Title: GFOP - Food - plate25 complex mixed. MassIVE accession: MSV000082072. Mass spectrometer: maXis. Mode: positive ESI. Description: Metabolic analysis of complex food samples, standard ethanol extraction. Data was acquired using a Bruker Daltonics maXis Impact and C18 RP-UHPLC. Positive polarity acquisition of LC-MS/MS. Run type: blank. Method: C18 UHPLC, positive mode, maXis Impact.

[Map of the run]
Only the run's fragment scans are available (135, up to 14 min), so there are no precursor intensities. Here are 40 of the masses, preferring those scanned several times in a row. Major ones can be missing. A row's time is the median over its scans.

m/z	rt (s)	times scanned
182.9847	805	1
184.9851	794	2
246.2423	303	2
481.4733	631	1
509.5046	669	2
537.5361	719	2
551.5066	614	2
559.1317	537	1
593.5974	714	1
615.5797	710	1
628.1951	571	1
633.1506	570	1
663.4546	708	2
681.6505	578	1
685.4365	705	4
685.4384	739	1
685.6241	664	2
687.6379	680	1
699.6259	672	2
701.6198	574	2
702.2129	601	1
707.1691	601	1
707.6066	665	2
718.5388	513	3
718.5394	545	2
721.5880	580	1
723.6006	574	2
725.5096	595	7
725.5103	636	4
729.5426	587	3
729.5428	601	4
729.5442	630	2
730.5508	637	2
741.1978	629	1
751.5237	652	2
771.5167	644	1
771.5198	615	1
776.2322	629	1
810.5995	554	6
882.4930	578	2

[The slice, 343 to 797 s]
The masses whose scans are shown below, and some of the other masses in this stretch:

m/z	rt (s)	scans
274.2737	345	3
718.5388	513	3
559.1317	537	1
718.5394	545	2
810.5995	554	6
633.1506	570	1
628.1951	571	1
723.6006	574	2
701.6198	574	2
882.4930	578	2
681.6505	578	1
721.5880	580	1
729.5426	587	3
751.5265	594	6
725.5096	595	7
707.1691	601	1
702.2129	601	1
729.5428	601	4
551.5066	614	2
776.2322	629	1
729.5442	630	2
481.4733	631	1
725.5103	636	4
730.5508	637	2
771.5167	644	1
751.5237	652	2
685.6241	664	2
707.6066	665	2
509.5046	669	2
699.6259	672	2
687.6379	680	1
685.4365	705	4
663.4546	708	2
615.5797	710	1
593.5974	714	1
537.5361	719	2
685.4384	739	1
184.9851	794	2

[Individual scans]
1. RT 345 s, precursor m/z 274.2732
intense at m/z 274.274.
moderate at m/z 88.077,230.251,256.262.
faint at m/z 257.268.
Neutral losses: H2O to 256.262. Ion formula C16H36NO2+; adduct and structure open. This scan alone may not settle the call.

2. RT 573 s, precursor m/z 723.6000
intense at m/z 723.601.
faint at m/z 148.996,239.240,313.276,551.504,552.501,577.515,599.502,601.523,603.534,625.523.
Ion formula probably C44H80N2NaO4+. Another ion of the same compound would help confirm this.

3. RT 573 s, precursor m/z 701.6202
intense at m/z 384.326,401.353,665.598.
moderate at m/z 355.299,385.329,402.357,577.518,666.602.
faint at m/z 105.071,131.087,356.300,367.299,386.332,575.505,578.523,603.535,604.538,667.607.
Neutral losses: 2 H2O to 665.598. Ion formula probably C44H81N2O4+. Class: Fatty Acyls.
Structure candidates for C44H80N2O4 [M+H]+, most likely first:
CCCCCCC(O)CCCCCCCCCCC(=O)NCc1cccc(CNC(=O)CCCCCCCCCCC(O)CCCCCC)c1 (28%)
CCCCCCC(O)CCCCCCCCCCC(=O)NCc1ccc(CNC(=O)CCCCCCCCCCC(O)CCCCCC)cc1 (17%)
CCCCCCCC(O)CCCCCCCCCC(=O)NCc1cccc(CNC(=O)CCCCCCCCCC(O)CCCCCCC)c1 (3%)
other (52%)

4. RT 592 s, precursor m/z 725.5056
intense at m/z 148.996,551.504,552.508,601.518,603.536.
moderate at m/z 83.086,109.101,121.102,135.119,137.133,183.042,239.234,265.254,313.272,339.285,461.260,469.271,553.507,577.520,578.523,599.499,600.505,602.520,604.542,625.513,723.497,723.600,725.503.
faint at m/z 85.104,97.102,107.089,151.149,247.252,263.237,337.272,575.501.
No annotation.

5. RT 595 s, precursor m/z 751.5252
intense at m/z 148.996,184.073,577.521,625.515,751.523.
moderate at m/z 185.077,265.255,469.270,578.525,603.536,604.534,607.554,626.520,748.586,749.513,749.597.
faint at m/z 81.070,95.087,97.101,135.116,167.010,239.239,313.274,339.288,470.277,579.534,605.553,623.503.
Candidate ion formulas, none certain: C41H77NaO8P+, score 0.12.

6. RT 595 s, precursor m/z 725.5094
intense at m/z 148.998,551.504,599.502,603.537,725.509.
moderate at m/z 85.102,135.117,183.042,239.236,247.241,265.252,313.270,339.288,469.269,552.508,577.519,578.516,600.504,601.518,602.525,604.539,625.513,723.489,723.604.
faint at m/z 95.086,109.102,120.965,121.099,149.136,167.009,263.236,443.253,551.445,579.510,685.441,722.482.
Ion formula probably C39H75NaO8P+. Another ion of the same compound would help confirm this.

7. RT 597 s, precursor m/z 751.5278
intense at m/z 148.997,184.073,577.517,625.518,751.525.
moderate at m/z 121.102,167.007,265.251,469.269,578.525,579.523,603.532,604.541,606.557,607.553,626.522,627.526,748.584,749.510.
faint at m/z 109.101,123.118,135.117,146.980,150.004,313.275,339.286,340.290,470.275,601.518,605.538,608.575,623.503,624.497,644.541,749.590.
Candidate ion formulas, none certain: C41H77NaO8P+, score 0.14.

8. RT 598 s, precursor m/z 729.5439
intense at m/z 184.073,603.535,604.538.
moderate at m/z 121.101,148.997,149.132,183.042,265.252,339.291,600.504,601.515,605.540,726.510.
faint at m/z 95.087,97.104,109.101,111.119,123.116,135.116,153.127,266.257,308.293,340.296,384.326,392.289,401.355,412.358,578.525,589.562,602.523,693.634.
Not annotated.

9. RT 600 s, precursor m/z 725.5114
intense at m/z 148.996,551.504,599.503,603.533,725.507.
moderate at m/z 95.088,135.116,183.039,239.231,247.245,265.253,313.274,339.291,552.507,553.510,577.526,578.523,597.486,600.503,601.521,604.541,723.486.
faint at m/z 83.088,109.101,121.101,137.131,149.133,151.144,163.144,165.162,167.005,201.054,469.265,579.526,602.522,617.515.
Ion formula probably C41H74O8P+. Another ion of the same compound would help confirm this.

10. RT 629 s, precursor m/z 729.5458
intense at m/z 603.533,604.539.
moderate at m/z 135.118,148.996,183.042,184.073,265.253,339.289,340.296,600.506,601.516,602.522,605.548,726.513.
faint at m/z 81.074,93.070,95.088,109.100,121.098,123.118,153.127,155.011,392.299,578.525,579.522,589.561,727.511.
Tentatively CCCCCCCCC=CCCCCCCCC(=O)OCC(COP(=O)(O)OCC)OC(=O)CCCCCCCC=CCCCCCCCC or a related isomer (C41H77O8P, [M+H]+).

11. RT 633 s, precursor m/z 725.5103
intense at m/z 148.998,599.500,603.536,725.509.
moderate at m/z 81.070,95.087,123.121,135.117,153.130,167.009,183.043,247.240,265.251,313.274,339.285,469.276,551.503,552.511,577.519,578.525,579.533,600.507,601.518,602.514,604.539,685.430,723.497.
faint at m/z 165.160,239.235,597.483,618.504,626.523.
Unknown.

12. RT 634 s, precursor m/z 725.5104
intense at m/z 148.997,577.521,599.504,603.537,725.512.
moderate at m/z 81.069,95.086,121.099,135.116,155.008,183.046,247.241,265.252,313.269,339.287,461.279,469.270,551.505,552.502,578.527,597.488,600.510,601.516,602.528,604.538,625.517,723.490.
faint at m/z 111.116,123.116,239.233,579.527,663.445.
Not annotated.

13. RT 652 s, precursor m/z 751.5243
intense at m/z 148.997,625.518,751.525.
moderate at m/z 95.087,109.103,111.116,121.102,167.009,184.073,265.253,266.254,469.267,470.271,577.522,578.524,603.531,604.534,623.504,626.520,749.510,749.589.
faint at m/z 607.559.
Fragment formulas: 469.267 C23H43NaO6P+, 148.997 C2H7NaO4P+. Likely formula C41H77O8P ([M+Na]+, ion C41H77NaO8P+).

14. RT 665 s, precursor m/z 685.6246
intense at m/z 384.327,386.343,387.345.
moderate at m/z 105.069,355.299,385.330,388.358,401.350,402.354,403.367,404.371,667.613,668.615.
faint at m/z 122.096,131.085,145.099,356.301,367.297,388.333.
Neutral losses: H2O to 667.613. Ion formula probably C44H81N2O3+.
Structure candidates for C44H80N2O3 [M+H]+, most likely first:
CCCCCCCCCCCCCCCCCC(=O)NCc1cccc(CNC(=O)CCCCCCCCCCC(O)CCCCCC)c1 (26%)
other (74%)

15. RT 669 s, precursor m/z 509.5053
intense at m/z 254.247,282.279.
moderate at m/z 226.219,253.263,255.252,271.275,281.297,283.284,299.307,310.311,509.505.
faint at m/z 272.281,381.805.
Assigned product ions: 310.311 C20H40NO+, 282.279 C18H36NO+, 271.275 C16H35N2O+, 254.247 C16H32NO+, 253.263 C16H33N2+. Tentatively N-[2-(tetradecanoylamino)ethyl]hexadecanamide, CCCCCCCCCCCCCCCC(=O)NCCNC(=O)CCCCCCCCCCCCC or a related isomer (C32H64N2O2, [M+H]+).

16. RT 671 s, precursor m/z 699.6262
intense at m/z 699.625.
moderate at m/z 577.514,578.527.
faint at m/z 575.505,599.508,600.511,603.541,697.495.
Reads as inorganic or metal-containing ion.

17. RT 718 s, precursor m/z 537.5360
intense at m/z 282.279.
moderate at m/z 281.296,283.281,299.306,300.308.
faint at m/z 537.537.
Peaks explained: 299.306 C18H39N2O+, 282.279 C18H36NO+, 281.296 C18H37N2+. Tentatively N-[2-(hexadecanoylamino)ethyl]hexadecanamide, CCCCCCCCCCCCCCCC(=O)NCCNC(=O)CCCCCCCCCCCCCCC or a related isomer (C34H68N2O2, [M+H]+). Class: Fatty Acyls.

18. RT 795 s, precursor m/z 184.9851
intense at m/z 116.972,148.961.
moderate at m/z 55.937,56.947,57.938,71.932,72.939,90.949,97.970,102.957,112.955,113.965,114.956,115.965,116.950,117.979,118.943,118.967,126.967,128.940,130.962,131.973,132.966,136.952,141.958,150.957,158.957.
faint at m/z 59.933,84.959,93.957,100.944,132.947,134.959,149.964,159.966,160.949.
Reads as inorganic or metal-containing ion.

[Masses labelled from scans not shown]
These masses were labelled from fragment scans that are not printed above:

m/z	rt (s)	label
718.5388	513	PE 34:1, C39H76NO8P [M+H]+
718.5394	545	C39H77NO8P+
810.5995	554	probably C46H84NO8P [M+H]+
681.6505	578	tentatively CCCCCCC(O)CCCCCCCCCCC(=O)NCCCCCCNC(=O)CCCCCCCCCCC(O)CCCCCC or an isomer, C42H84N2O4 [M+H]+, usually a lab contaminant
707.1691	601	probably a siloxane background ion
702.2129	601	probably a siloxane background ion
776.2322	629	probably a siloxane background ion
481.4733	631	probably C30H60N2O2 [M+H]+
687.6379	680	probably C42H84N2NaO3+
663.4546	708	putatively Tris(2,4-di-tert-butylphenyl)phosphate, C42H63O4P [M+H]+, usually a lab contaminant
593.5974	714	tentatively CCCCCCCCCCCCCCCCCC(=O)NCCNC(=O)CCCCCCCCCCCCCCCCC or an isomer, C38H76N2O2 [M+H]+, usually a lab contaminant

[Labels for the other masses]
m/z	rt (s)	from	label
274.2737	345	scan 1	probably C16H36NO2+
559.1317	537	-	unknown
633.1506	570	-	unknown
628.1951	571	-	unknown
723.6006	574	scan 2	tentatively C44H80N2NaO4+
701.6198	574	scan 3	tentatively C44H81N2O4+
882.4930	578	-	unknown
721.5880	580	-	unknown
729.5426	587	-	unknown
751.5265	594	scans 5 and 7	unknown
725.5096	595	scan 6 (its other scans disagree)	tentatively C39H75NaO8P+
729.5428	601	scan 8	unknown
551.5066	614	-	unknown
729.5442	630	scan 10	tentatively CCCCCCCCC=CCCCCCCCC(=O)OCC(COP(=O)(O)OCC)OC(=O)CCCCCCCC=CCCCCCCCC or an isomer, C41H77O8P [M+H]+
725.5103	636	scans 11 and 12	unknown
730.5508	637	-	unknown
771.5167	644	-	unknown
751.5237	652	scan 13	probably C41H77O8P [M+Na]+
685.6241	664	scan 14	tentatively C44H81N2O3+
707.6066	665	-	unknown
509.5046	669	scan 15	tentatively N-[2-(tetradecanoylamino)ethyl]hexadecanamide or an isomer, C32H64N2O2 [M+H]+, usually a lab contaminant
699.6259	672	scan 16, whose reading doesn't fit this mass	unknown
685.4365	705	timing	probably [M+Na]+ of the molecule that gives 663.4546 (putatively Tris(2,4-di-tert-butylphenyl)phosphate), usually a lab contaminant
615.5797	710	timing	probably [M+Na]+ of the molecule that gives 593.5974 (C38H76N2O2), usually a lab contaminant
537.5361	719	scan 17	tentatively N-[2-(hexadecanoylamino)ethyl]hexadecanamide or an isomer, C34H68N2O2 [M+H]+, usually a lab contaminant
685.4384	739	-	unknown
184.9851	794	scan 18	probably an inorganic or metal-containing ion

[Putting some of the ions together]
- At 708 s, 2 masses probably come from one molecule, putatively Tris(2,4-di-tert-butylphenyl)phosphate (C42H63O4P), usually a lab contaminant: 663.4546 [M+H]+ and 685.4365 [M+Na]+.
- At 714 s, 2 masses probably come from one molecule, tentatively CCCCCCCCCCCCCCCCCC(=O)NCCNC(=O)CCCCCCCCCCCCCCCCC or an isomer (C38H76N2O2), usually a lab contaminant: 593.5974 [M+H]+ and 615.5797 [M+Na]+.